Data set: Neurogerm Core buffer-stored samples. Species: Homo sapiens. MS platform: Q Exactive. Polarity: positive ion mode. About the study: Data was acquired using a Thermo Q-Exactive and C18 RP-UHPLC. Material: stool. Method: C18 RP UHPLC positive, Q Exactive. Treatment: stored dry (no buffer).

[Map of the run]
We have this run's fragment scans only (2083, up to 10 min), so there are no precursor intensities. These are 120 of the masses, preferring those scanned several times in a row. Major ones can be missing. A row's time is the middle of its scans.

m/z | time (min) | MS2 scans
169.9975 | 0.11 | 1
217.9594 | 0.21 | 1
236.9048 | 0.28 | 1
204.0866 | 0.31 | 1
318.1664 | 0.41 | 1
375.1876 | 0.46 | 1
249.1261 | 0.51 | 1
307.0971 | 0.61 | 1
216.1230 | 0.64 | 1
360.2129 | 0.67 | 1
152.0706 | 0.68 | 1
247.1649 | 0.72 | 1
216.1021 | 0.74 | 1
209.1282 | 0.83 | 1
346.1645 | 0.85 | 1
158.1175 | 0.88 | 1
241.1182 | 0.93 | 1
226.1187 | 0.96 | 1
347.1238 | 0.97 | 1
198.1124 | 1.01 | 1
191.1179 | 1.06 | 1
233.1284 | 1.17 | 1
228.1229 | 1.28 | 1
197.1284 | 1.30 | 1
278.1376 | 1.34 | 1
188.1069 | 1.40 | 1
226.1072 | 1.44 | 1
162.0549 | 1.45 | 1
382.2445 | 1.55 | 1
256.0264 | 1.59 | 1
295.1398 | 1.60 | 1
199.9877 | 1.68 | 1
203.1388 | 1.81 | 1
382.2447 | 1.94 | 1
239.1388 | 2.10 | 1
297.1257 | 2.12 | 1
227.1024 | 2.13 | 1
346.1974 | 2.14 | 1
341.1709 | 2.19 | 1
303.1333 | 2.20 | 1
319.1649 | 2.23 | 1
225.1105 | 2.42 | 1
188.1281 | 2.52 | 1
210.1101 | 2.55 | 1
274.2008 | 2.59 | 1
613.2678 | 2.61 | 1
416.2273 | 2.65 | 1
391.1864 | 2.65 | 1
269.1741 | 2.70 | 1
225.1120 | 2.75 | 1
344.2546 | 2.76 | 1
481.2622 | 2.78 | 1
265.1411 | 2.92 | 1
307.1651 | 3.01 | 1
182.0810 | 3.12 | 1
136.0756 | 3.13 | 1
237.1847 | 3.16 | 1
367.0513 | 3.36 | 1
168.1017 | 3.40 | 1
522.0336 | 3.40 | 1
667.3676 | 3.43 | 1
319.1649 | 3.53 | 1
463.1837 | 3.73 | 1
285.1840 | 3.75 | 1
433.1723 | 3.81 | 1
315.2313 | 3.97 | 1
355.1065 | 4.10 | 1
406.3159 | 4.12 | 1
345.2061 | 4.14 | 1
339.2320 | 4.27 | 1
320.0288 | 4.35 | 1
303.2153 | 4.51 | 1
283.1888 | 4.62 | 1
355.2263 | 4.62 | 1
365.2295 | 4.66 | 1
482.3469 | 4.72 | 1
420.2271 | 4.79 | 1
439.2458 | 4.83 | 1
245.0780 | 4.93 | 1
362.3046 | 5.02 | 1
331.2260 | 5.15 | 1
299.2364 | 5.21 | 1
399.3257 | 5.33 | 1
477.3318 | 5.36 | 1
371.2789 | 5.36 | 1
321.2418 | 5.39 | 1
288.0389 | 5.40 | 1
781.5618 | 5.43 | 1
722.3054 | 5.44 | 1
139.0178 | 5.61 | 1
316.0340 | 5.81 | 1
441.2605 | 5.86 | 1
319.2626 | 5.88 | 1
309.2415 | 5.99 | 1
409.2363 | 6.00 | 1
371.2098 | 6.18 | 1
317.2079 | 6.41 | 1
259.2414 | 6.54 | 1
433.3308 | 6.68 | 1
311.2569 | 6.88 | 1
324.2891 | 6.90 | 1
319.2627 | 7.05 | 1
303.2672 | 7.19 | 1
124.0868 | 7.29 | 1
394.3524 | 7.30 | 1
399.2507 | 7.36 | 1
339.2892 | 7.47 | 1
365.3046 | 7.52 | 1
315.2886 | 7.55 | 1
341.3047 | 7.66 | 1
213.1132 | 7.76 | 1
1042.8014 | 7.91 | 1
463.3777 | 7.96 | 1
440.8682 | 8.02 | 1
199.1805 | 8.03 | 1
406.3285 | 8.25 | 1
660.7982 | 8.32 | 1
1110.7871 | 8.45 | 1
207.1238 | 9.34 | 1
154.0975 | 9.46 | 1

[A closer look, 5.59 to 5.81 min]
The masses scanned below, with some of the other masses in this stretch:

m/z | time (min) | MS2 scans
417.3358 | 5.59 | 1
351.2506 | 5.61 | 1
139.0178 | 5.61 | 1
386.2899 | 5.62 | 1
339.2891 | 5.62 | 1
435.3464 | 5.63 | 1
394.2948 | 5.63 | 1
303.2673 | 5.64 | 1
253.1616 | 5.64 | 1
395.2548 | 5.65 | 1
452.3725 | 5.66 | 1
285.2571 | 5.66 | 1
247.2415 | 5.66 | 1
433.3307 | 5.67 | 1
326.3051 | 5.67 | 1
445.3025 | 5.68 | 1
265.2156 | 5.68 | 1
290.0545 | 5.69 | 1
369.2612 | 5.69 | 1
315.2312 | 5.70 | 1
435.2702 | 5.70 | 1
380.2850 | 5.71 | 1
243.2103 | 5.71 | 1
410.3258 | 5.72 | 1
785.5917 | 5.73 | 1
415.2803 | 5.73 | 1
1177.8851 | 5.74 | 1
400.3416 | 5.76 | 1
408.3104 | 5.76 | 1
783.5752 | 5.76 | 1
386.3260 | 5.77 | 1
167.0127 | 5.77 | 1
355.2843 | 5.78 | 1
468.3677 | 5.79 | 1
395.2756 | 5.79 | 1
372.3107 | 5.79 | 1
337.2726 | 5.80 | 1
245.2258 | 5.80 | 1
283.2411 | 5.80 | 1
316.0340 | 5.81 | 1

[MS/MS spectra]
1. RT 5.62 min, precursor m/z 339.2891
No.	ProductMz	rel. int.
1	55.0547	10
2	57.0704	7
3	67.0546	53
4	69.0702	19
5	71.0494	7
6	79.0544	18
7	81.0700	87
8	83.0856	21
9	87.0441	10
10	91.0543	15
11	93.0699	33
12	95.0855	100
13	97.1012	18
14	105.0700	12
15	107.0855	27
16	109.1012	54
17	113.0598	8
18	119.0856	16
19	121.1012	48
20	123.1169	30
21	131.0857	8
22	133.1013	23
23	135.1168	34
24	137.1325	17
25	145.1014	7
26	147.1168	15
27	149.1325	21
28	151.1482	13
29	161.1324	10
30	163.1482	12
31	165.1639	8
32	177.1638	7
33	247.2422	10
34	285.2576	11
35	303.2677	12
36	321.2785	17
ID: Composition C21H39O3+; not identified further. Likely class: Fatty Acyls.
Assigned peaks:
m/z 321.2785 C21H37O2+ (H2O lost)
m/z 303.2677 C21H35O+ (2 H2O lost)
m/z 285.2576 C21H33+ (3 H2O lost)
m/z 247.2422 C18H31+ (C3H8O3 lost)
m/z 177.1638 C13H21+
m/z 165.1639 C12H21+
m/z 163.1482 C12H19+
m/z 161.1324 C12H17+
m/z 151.1482 C11H19+
m/z 149.1325 C11H17+
m/z 147.1168 C11H15+
m/z 145.1014 C11H13+
m/z 137.1325 C10H17+
m/z 135.1168 C10H15+
m/z 133.1013 C10H13+
m/z 131.0857 C10H11+
m/z 123.1169 C9H15+
m/z 121.1012 C9H13+
m/z 119.0856 C9H11+
m/z 113.0598 C6H9O2+
m/z 109.1012 C8H13+
m/z 107.0855 C8H11+
m/z 105.0700 C8H9+
m/z 97.1012 C7H13+
m/z 95.0855 C7H11+
m/z 93.0699 C7H9+
m/z 91.0543 C7H7+
m/z 87.0441 C4H7O2+
m/z 83.0856 C6H11+
m/z 81.0700 C6H9+
m/z 79.0544 C6H7+
m/z 71.0494 C4H7O+
m/z 69.0702 C5H9+
m/z 67.0546 C5H7+
m/z 57.0704 C4H9+
m/z 55.0547 C4H7+

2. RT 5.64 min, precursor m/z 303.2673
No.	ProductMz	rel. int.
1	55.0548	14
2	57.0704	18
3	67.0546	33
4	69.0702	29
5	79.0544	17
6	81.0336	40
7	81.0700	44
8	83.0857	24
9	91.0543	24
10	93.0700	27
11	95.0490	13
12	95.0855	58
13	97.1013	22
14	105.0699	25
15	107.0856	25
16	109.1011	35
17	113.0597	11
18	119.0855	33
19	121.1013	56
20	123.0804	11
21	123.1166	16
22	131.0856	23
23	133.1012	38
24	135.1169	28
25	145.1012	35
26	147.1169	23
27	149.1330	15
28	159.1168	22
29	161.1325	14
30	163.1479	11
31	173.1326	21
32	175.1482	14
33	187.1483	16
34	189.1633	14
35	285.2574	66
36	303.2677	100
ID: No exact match. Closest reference: FA 20:3 ([M+H-H2O]+ 289.2526), shifted by +14.0157 (+CH2). That gives C21H35O+. Probably one more CH2 (methylated form or homolog); the site is not known. The formula is firmer than the structure.
Assigned peaks:
m/z 303.2677 precursor
m/z 285.2574 C21H33+ (H2O lost)
m/z 189.1633 C14H21+
m/z 187.1483 C14H19+
m/z 175.1482 C13H19+
m/z 173.1326 C13H17+
m/z 163.1479 C12H19+
m/z 161.1325 C12H17+
m/z 159.1168 C12H15+
m/z 149.1330 C11H17+
m/z 147.1169 C11H15+
m/z 145.1012 C11H13+
m/z 135.1169 C10H15+
m/z 133.1012 C10H13+
m/z 131.0856 C10H11+
m/z 123.1166 C9H15+
m/z 121.1013 C9H13+
m/z 119.0855 C9H11+
m/z 109.1011 C8H13+
m/z 107.0856 C8H11+
m/z 105.0699 C8H9+
m/z 97.1013 C7H13+
m/z 95.0855 C7H11+
m/z 93.0700 C7H9+
m/z 91.0543 C7H7+
m/z 83.0857 C6H11+
m/z 81.0700 C6H9+
m/z 79.0544 C6H7+
m/z 69.0702 C5H9+
m/z 67.0546 C5H7+
m/z 57.0704 C4H9+
m/z 55.0548 C4H7+

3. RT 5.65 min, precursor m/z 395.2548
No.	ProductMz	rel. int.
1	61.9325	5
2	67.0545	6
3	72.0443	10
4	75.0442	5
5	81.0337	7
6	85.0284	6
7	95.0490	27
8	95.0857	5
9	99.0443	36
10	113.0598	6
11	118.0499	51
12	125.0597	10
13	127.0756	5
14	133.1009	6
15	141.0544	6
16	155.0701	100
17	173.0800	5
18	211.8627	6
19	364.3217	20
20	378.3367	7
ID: Small ions: 133.1009 C10H13+, 127.0756 C7H11O2+, 125.0597 C7H9O2+, 118.0499 C4H8NO3+, 113.0598 C6H9O2+, 99.0443 C5H7O2+, 85.0284 C4H5O2+, 81.0337 C5H5O+, 72.0443 C3H6NO+, 67.0545 C5H7+.

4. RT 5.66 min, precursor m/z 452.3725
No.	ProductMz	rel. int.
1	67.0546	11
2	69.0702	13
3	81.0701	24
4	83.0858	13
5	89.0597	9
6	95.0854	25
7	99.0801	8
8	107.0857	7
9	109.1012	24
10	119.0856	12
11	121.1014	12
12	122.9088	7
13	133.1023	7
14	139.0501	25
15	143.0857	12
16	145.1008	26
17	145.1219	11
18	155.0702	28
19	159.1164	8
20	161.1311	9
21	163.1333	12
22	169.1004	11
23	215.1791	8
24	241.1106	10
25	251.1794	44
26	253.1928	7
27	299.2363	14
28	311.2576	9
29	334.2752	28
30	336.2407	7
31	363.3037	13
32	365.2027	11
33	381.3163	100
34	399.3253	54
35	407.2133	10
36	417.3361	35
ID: Composition C27H50NO4+; not identified further. Likely class: Steroids and steroid derivatives.
Assigned peaks:
m/z 417.3361 C27H45O3+ (H2O + NH3 lost)
m/z 399.3253 C27H43O2+ (2 H2O + NH3 lost)
m/z 381.3163 C27H41O+
m/z 363.3037 C27H39+
m/z 334.2752 C21H36NO2+
m/z 311.2576 C19H35O3+
m/z 215.1791 C16H23+
m/z 169.1004 C13H13+
m/z 163.1333 C8H19O3+
m/z 159.1164 C12H15+
m/z 155.0702 C8H11O3+
m/z 145.1219 C8H17O2+
m/z 145.1008 C11H13+
m/z 143.0857 C11H11+
m/z 121.1014 C9H13+
m/z 119.0856 C9H11+
m/z 109.1012 C8H13+
m/z 107.0857 C8H11+
m/z 99.0801 C6H11O+
m/z 95.0854 C7H11+
m/z 83.0858 C6H11+
m/z 81.0701 C6H9+
m/z 69.0702 C5H9+
m/z 67.0546 C5H7+

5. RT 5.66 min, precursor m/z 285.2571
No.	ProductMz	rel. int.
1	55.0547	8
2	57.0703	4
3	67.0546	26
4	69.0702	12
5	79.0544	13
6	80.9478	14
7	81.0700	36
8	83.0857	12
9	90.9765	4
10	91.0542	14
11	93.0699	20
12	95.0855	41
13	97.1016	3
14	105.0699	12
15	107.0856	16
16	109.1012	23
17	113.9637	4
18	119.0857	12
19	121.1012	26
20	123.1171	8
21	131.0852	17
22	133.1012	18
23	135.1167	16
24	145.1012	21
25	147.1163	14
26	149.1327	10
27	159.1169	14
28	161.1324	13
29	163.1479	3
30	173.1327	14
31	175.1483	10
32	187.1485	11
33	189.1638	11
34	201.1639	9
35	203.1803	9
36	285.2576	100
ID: Composition C21H33+; not identified further.
Assigned peaks:
m/z 285.2576 precursor
m/z 203.1803 C15H23+ (C6H10 lost)
m/z 201.1639 C15H21+ (C6H12 lost)
m/z 189.1638 C14H21+ (C7H12 lost)
m/z 187.1485 C14H19+ (C7H14 lost)
m/z 175.1483 C13H19+
m/z 173.1327 C13H17+
m/z 163.1479 C12H19+
m/z 161.1324 C12H17+
m/z 159.1169 C12H15+
m/z 149.1327 C11H17+
m/z 147.1163 C11H15+
m/z 145.1012 C11H13+
m/z 135.1167 C10H15+
m/z 133.1012 C10H13+
m/z 131.0852 C10H11+
m/z 123.1171 C9H15+
m/z 121.1012 C9H13+
m/z 119.0857 C9H11+
m/z 109.1012 C8H13+
m/z 107.0856 C8H11+
m/z 105.0699 C8H9+
m/z 97.1016 C7H13+
m/z 95.0855 C7H11+
m/z 93.0699 C7H9+
m/z 91.0542 C7H7+
m/z 83.0857 C6H11+
m/z 81.0700 C6H9+
m/z 79.0544 C6H7+
m/z 69.0702 C5H9+
m/z 67.0546 C5H7+
m/z 57.0703 C4H9+
m/z 55.0547 C4H7+

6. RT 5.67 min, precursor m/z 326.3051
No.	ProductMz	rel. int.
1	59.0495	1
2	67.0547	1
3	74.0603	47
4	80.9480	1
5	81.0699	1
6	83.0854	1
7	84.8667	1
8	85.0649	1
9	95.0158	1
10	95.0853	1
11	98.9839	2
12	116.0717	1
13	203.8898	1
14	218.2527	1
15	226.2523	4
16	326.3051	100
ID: Composition C20H40NO2+; not identified further.
Assigned peaks:
m/z 326.3051 precursor
m/z 226.2523 C15H32N+
m/z 74.0603 C3H8NO+
Candidates for C20H39NO2 [M+H]+, with the chance of each:
N-(2-oxopropyl)heptadecanamide, CCCCCCCCCCCCCCCCC(=O)NCC(C)=O (0.13)
other (0.87)

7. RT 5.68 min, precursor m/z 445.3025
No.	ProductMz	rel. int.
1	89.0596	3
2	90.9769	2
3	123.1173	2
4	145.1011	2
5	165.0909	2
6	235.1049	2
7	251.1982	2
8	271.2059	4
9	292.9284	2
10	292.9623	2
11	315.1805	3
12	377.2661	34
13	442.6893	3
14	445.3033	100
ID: Small ions: 145.1011 C11H13+, 123.1173 C9H15+, 89.0596 C4H9O2+.

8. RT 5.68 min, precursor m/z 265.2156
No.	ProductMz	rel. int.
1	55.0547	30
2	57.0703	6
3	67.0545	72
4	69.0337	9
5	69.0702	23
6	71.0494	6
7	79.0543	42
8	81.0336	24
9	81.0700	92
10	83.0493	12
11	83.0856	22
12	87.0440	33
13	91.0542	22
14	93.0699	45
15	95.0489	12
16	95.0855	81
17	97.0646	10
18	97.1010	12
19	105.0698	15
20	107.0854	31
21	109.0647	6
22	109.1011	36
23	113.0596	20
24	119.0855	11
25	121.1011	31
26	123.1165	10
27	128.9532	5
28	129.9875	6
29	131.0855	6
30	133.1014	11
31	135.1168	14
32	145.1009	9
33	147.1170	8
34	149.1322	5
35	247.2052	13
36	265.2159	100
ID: Composition C17H29O2+; not identified further.
Assigned peaks:
m/z 265.2159 precursor
m/z 247.2052 C17H27O+ (H2O lost)
m/z 149.1322 C11H17+
m/z 147.1170 C11H15+
m/z 145.1009 C11H13+
m/z 135.1168 C10H15+
m/z 133.1014 C10H13+
m/z 131.0855 C10H11+
m/z 123.1165 C9H15+
m/z 121.1011 C9H13+
m/z 119.0855 C9H11+
m/z 113.0596 C6H9O2+
m/z 109.1011 C8H13+
m/z 109.0647 C7H9O+
m/z 107.0854 C8H11+
m/z 105.0698 C8H9+
m/z 97.1010 C7H13+
m/z 97.0646 C6H9O+
m/z 95.0855 C7H11+
m/z 95.0489 C6H7O+
m/z 93.0699 C7H9+
m/z 91.0542 C7H7+
m/z 87.0440 C4H7O2+
m/z 83.0856 C6H11+
m/z 83.0493 C5H7O+
m/z 81.0700 C6H9+
m/z 81.0336 C5H5O+
m/z 79.0543 C6H7+
m/z 71.0494 C4H7O+
m/z 69.0702 C5H9+
m/z 69.0337 C4H5O+
m/z 67.0545 C5H7+
m/z 57.0703 C4H9+
m/z 55.0547 C4H7+

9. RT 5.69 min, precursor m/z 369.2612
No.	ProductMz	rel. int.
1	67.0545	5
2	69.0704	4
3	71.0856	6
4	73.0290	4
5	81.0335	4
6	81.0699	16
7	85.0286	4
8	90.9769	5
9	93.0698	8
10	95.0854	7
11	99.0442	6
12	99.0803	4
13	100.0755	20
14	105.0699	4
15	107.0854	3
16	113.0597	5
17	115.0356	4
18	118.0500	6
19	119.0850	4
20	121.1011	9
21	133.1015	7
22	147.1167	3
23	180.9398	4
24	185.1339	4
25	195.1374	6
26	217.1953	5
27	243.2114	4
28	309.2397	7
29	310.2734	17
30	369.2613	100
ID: Mass differences fit C2H4O2 to 309.2397. Small ions: 147.1167 C11H15+, 133.1015 C10H13+, 121.1011 C9H13+, 119.0850 C9H11+, 118.0500 C4H8NO3+, 113.0597 C6H9O2+, 107.0854 C8H11+, 105.0699 C8H9+, 99.0442 C5H7O2+, 95.0854 C7H11+, 93.0698 C7H9+, 85.0286 C4H5O2+, 81.0699 C6H9+, 81.0335 C5H5O+, 73.0290 C3H5O2+, 71.0856 C5H11+, 69.0704 C5H9+, 67.0545 C5H7+.

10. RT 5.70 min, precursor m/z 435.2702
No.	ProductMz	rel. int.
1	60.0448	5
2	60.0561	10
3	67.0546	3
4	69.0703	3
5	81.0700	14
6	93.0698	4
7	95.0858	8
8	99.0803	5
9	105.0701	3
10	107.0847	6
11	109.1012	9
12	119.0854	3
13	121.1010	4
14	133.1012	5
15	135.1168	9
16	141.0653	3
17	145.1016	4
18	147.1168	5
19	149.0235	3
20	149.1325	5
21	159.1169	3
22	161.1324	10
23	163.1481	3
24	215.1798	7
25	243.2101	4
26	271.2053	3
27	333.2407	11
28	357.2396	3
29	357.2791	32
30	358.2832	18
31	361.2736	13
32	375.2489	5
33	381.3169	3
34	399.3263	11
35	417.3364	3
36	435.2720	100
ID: Likely formula C23H40O6 ([M+Na]+, ion C23H40NaO6+). This scan alone may not settle the call.
Assigned peaks:
m/z 435.2720 precursor
m/z 375.2489 C21H36NaO4+ (C2H4O2 lost)
m/z 361.2736 C23H37O3+
m/z 357.2396 C21H34NaO3+ (C2H6O3 lost)
m/z 333.2407 C19H34NaO3+
m/z 243.2101 C18H27+
m/z 215.1798 C16H23+
m/z 163.1481 C12H19+
m/z 161.1324 C12H17+
m/z 159.1169 C12H15+
m/z 149.1325 C11H17+
m/z 149.0235 C8H5O3+
m/z 147.1168 C11H15+
m/z 145.1016 C11H13+
m/z 135.1168 C10H15+
m/z 133.1012 C10H13+
m/z 121.1010 C9H13+
m/z 119.0854 C9H11+
m/z 109.1012 C8H13+
m/z 107.0847 C8H11+
m/z 105.0701 C8H9+
m/z 99.0803 C6H11O+
m/z 95.0858 C7H11+
m/z 93.0698 C7H9+
m/z 81.0700 C6H9+
m/z 69.0703 C5H9+
m/z 67.0546 C5H7+

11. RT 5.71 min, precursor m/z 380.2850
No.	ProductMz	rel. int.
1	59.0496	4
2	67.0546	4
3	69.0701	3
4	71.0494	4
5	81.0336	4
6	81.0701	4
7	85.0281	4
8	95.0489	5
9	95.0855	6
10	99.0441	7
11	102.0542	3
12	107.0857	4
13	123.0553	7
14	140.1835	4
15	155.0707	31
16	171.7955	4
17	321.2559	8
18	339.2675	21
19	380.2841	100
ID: Small ions: 155.0707 C8H11O3+, 123.0553 C6H7N2O+, 107.0857 C8H11+, 102.0542 C4H8NO2+, 99.0441 C5H7O2+, 95.0855 C7H11+, 85.0281 C4H5O2+, 81.0701 C6H9+, 81.0336 C5H5O+, 71.0494 C4H7O+, 69.0701 C5H9+, 67.0546 C5H7+, 59.0496 C3H7O+.

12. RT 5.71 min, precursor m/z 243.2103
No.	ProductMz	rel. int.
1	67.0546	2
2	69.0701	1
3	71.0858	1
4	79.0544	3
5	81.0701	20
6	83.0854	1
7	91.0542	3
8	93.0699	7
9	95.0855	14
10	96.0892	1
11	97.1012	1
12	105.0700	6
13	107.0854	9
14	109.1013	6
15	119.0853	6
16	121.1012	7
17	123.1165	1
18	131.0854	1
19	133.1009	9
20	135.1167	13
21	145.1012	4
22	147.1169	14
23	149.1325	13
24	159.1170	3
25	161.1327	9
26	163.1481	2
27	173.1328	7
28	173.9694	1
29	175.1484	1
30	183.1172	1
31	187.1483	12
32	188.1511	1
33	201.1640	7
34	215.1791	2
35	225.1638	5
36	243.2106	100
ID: Composition C18H27+; not identified further.
Assigned peaks:
m/z 243.2106 precursor
m/z 215.1791 C16H23+ (C2H4 lost)
m/z 201.1640 C15H21+ (C3H6 lost)
m/z 187.1483 C14H19+ (C4H8 lost)
m/z 175.1484 C13H19+ (C5H8 lost)
m/z 173.1328 C13H17+ (C5H10 lost)
m/z 163.1481 C12H19+ (C6H8 lost)
m/z 161.1327 C12H17+ (C6H10 lost)
m/z 159.1170 C12H15+ (C6H12 lost)
m/z 149.1325 C11H17+ (C7H10 lost)
m/z 147.1169 C11H15+ (C7H12 lost)
m/z 145.1012 C11H13+ (C7H14 lost)
m/z 135.1167 C10H15+
m/z 133.1009 C10H13+
m/z 131.0854 C10H11+
m/z 123.1165 C9H15+
m/z 121.1012 C9H13+
m/z 119.0853 C9H11+
m/z 109.1013 C8H13+
m/z 107.0854 C8H11+
m/z 105.0700 C8H9+
m/z 97.1012 C7H13+
m/z 95.0855 C7H11+
m/z 93.0699 C7H9+
m/z 91.0542 C7H7+
m/z 83.0854 C6H11+
m/z 81.0701 C6H9+
m/z 79.0544 C6H7+
m/z 71.0858 C5H11+
m/z 69.0701 C5H9+
m/z 67.0546 C5H7+

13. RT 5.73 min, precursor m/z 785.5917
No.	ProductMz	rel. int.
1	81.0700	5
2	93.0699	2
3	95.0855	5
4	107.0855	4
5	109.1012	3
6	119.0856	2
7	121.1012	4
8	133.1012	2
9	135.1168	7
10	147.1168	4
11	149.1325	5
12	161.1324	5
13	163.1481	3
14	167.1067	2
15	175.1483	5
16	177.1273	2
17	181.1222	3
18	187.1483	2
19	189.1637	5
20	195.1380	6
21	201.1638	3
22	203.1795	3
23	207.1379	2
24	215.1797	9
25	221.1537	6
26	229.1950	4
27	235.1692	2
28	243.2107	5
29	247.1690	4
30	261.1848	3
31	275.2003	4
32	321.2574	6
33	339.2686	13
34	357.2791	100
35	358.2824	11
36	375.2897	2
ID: Composition C48H81O8+; not identified further. Likely class: Steroids and steroid derivatives.
Assigned peaks:
m/z 357.2791 C24H37O2+
m/z 339.2686 C24H35O+
m/z 321.2574 C24H33+
m/z 247.1690 C16H23O2+
m/z 243.2107 C18H27+
m/z 221.1537 C14H21O2+
m/z 215.1797 C16H23+
m/z 195.1380 C12H19O2+
m/z 189.1637 C14H21+
m/z 175.1483 C13H19+
m/z 161.1324 C12H17+
m/z 149.1325 C11H17+
m/z 147.1168 C11H15+
m/z 135.1168 C10H15+
m/z 121.1012 C9H13+
m/z 95.0855 C7H11+
m/z 81.0700 C6H9+

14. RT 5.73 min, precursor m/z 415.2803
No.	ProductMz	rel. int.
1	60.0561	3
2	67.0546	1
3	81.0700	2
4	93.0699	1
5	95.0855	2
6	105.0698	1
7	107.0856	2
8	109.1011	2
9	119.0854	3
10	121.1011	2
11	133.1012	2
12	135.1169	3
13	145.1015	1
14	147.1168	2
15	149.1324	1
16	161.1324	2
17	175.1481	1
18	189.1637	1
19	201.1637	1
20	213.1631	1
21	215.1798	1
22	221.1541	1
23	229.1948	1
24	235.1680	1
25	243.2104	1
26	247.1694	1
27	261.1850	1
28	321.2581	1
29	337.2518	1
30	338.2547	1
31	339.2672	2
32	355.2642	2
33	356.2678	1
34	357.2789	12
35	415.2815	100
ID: Likely ChenoDeoxyCholic acid, CC(CCC(=O)O)C1CCC2C3C(O)CC4CC(O)CCC4(C)C3CCC12C or a close isomer (C24H40O4, [M+Na]+). Likely class: Steroids and steroid derivatives.
Assigned peaks:
m/z 415.2815 precursor
m/z 357.2789 C24H37O2+
m/z 356.2678 C22H37NaO2+•
m/z 355.2642 C24H35O2+
m/z 321.2581 C24H33+
m/z 261.1850 C17H25O2+
m/z 247.1694 C16H23O2+
m/z 243.2104 C18H27+
m/z 229.1948 C17H25+
m/z 221.1541 C14H21O2+
m/z 215.1798 C16H23+
m/z 213.1631 C16H21+
m/z 201.1637 C15H21+
m/z 189.1637 C14H21+
m/z 175.1481 C13H19+
m/z 161.1324 C12H17+
m/z 149.1324 C11H17+
m/z 147.1168 C11H15+
m/z 145.1015 C11H13+
m/z 135.1169 C10H15+
m/z 133.1012 C10H13+
m/z 121.1011 C9H13+
m/z 119.0854 C9H11+
m/z 109.1011 C8H13+
m/z 107.0856 C8H11+
m/z 105.0698 C8H9+
m/z 95.0855 C7H11+
m/z 93.0699 C7H9+
m/z 81.0700 C6H9+
m/z 67.0546 C5H7+

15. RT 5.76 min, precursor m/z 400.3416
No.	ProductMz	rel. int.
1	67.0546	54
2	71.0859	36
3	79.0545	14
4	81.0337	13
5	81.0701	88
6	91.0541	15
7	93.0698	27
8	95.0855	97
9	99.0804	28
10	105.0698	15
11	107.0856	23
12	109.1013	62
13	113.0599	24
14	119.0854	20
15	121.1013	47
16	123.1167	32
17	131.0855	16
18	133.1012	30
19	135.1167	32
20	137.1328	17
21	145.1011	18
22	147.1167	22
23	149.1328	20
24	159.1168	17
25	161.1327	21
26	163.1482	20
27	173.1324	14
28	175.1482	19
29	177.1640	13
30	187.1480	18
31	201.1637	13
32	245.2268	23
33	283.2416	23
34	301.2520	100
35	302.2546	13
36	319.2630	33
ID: Composition C23H46NO4+; not identified further.
Assigned peaks:
m/z 319.2630 C21H35O2+
m/z 301.2520 C21H33O+
m/z 283.2416 C21H31+
m/z 201.1637 C15H21+
m/z 187.1480 C14H19+
m/z 177.1640 C13H21+
m/z 175.1482 C13H19+
m/z 173.1324 C13H17+
m/z 163.1482 C12H19+
m/z 161.1327 C12H17+
m/z 159.1168 C12H15+
m/z 149.1328 C11H17+
m/z 147.1167 C11H15+
m/z 145.1011 C11H13+
m/z 137.1328 C10H17+
m/z 135.1167 C10H15+
m/z 133.1012 C10H13+
m/z 131.0855 C10H11+
m/z 123.1167 C9H15+
m/z 121.1013 C9H13+
m/z 119.0854 C9H11+
m/z 113.0599 C6H9O2+
m/z 109.1013 C8H13+
m/z 107.0856 C8H11+
m/z 105.0698 C8H9+
m/z 99.0804 C6H11O+
m/z 95.0855 C7H11+
m/z 93.0698 C7H9+
m/z 91.0541 C7H7+
m/z 81.0701 C6H9+
m/z 81.0337 C5H5O+
m/z 79.0545 C6H7+
m/z 71.0859 C5H11+
m/z 67.0546 C5H7+

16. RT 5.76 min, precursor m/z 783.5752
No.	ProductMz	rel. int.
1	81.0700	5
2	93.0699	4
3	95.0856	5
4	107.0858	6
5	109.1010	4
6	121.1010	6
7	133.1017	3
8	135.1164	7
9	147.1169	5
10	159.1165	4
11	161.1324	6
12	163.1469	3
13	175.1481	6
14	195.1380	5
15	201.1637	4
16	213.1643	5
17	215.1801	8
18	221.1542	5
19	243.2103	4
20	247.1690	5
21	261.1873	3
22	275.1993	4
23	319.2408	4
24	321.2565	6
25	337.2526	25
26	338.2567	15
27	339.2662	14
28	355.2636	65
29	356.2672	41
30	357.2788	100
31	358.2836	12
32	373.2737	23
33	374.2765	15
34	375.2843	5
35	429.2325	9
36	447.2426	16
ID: Tentatively CC(CCC(=O)O)C1CCC2C3C(O)CC4CC(OC(=O)CCC(C)C5CCC6C7C(O)CC8CC(O)CCC8(C)C7CC(O)C56C)CCC4(C)C3CCC12C or a related isomer (C48H78O8, [M+H]+).
Assigned peaks:
m/z 373.2737 C24H37O3+
m/z 357.2788 C24H37O2+
m/z 355.2636 C24H35O2+
m/z 337.2526 C24H33O+
m/z 321.2565 C24H33+
m/z 247.1690 C16H23O2+
m/z 243.2103 C18H27+
m/z 221.1542 C14H21O2+
m/z 215.1801 C16H23+
m/z 213.1643 C16H21+
m/z 201.1637 C15H21+
m/z 195.1380 C12H19O2+
m/z 175.1481 C13H19+
m/z 161.1324 C12H17+
m/z 147.1169 C11H15+
m/z 135.1164 C10H15+
m/z 121.1010 C9H13+
m/z 107.0858 C8H11+
m/z 95.0856 C7H11+
m/z 81.0700 C6H9+
Candidates for C48H78O8 [M+H]+, with the chance of each:
CC(CCC(=O)O)C1CCC2C3C(O)CC4CC(OC(=O)CCC(C)C5CCC6C7C(O)CC8CC(O)CCC8(C)C7CC(O)C56C)CCC4(C)C3CCC12C (0.38)
CC(CCC(=O)OC1CCC2(C)C(C1)CC(O)C1C2CC(O)C2(C)C(C(C)CCC(=O)O)CCC12)C1CCC2C3CCC4CC(O)CCC4(C)C3CC(O)C12C (0.10)
CC(CCC(=O)OC1CCC2(C)C(C1)CC(O)C1C2CC(O)C2(C)C(C(C)CCC(=O)O)CCC12)C1CCC2C3C(O)CC4CC(O)CCC4(C)C3CCC12C (0.07)
other (0.45)

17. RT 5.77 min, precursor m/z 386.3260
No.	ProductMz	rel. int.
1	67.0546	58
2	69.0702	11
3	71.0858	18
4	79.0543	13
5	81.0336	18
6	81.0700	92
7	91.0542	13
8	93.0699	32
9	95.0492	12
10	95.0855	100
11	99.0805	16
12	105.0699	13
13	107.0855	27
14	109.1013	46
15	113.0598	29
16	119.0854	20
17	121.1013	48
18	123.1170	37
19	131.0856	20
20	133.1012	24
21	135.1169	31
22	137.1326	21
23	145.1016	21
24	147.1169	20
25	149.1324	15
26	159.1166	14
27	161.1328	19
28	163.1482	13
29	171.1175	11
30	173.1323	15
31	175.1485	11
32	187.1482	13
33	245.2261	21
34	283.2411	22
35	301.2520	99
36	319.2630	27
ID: Tentative composition C22H44NO4+.
Assigned peaks:
m/z 319.2630 C21H35O2+
m/z 301.2520 C21H33O+
m/z 283.2411 C21H31+
m/z 187.1482 C14H19+
m/z 175.1485 C13H19+
m/z 173.1323 C13H17+
m/z 171.1175 C13H15+
m/z 163.1482 C12H19+
m/z 161.1328 C12H17+
m/z 159.1166 C12H15+
m/z 149.1324 C11H17+
m/z 147.1169 C11H15+
m/z 145.1016 C11H13+
m/z 137.1326 C10H17+
m/z 135.1169 C10H15+
m/z 133.1012 C10H13+
m/z 131.0856 C10H11+
m/z 123.1170 C9H15+
m/z 121.1013 C9H13+
m/z 119.0854 C9H11+
m/z 113.0598 C6H9O2+
m/z 109.1013 C8H13+
m/z 107.0855 C8H11+
m/z 105.0699 C8H9+
m/z 99.0805 C6H11O+
m/z 95.0855 C7H11+
m/z 95.0492 C6H7O+
m/z 93.0699 C7H9+
m/z 91.0542 C7H7+
m/z 81.0700 C6H9+
m/z 81.0336 C5H5O+
m/z 79.0543 C6H7+
m/z 71.0858 C5H11+
m/z 69.0702 C5H9+
m/z 67.0546 C5H7+

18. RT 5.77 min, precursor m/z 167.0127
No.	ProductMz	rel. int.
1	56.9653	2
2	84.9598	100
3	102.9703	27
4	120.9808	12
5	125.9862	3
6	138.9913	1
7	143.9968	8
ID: Likely inorganic or metal-containing ion.

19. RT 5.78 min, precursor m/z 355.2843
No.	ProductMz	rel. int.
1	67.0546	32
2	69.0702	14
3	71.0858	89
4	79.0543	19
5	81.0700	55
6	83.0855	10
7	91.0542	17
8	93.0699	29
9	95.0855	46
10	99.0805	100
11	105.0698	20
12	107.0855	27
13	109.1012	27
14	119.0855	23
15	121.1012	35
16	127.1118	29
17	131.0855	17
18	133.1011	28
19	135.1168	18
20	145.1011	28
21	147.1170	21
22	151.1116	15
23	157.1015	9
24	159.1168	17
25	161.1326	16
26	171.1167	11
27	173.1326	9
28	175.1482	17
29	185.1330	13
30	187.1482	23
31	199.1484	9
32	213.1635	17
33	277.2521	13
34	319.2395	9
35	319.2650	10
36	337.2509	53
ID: Tentatively the lipid MG 18:2 (C21H38O4, [M+H]+).
Assigned peaks:
m/z 277.2521 C19H33O+ (C2H6O3 lost)
m/z 187.1482 C14H19+
m/z 185.1330 C14H17+
m/z 175.1482 C13H19+
m/z 173.1326 C13H17+
m/z 171.1167 C13H15+
m/z 161.1326 C12H17+
m/z 159.1168 C12H15+
m/z 157.1015 C12H13+
m/z 151.1116 C10H15O+
m/z 147.1170 C11H15+
m/z 145.1011 C11H13+
m/z 135.1168 C10H15+
m/z 133.1011 C10H13+
m/z 131.0855 C10H11+
m/z 127.1118 C8H15O+
m/z 121.1012 C9H13+
m/z 119.0855 C9H11+
m/z 109.1012 C8H13+
m/z 107.0855 C8H11+
m/z 105.0698 C8H9+
m/z 99.0805 C6H11O+
m/z 95.0855 C7H11+
m/z 93.0699 C7H9+
m/z 91.0542 C7H7+
m/z 83.0855 C6H11+
m/z 81.0700 C6H9+
m/z 79.0543 C6H7+
m/z 71.0858 C5H11+
m/z 69.0702 C5H9+
m/z 67.0546 C5H7+

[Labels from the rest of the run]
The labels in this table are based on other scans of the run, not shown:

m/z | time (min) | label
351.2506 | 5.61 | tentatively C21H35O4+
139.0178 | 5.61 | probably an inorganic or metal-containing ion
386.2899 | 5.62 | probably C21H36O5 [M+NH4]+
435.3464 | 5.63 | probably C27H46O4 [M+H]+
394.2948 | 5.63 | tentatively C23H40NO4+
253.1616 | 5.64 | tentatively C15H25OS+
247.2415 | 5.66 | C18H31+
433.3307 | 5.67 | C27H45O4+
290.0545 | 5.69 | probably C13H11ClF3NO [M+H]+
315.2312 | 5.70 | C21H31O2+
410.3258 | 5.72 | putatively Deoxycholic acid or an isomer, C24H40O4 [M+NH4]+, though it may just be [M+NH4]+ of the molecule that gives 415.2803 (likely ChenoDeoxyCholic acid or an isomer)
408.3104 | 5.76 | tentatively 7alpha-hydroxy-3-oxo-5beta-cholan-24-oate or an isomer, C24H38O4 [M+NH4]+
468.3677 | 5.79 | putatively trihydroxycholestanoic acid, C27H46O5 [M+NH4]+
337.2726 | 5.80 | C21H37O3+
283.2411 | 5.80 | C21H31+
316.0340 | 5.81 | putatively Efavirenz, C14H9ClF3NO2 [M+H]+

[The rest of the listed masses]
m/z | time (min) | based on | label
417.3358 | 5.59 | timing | probably [M+H-H2O]+ of the molecule that gives 435.3464 (C27H46O4)
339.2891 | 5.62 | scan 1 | C21H39O3+
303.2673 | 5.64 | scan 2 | C21H35O+
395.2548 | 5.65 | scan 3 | unknown
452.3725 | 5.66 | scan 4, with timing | probably [M+NH4]+ of the molecule that gives 435.3464 (C27H46O4)
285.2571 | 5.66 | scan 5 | C21H33+
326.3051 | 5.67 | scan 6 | C20H40NO2+
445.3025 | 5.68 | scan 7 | unknown
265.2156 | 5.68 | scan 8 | C17H29O2+
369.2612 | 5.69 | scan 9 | unknown
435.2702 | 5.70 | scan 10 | probably C23H40O6 [M+Na]+
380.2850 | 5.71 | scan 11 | unknown
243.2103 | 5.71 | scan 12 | C18H27+
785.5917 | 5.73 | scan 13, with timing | probably [2M+H]+ of the molecule that gives 415.2803 (likely ChenoDeoxyCholic acid or an isomer)
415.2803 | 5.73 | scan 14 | likely ChenoDeoxyCholic acid or an isomer, C24H40O4 [M+Na]+
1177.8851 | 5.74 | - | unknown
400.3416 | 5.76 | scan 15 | C23H46NO4+
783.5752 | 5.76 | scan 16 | tentatively CC(CCC(=O)O)C1CCC2C3C(O)CC4CC(OC(=O)CCC(C)C5CCC6C7C(O)CC8CC(O)CCC8(C)C7CC(O)C56C)CCC4(C)C3CCC12C or an isomer, C48H78O8 [M+H]+
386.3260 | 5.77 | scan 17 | tentatively C22H44NO4+
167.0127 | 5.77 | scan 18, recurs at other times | probably an inorganic or metal-containing ion (perhaps background, or a peak's tail)
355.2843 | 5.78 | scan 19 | tentatively MG 18:2, C21H38O4 [M+H]+
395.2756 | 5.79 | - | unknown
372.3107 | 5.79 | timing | probably [M+NH4]+ of the molecule that gives 355.2843 (tentatively MG 18:2)
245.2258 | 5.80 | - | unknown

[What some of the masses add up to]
- At 5.63 min, 3 masses probably come from one molecule, C27H46O4: 435.3464 [M+H]+, 452.3725 [M+NH4]+ and 417.3358 [M+H-H2O]+.
- At 5.73 min, 2 masses probably come from one molecule, likely ChenoDeoxyCholic acid or an isomer (C24H40O4): 415.2803 [M+Na]+ and 785.5917 [2M+H]+.
- At 5.78 min, 2 masses probably come from one molecule, tentatively MG 18:2 (C21H38O4): 355.2843 [M+H]+ and 372.3107 [M+NH4]+.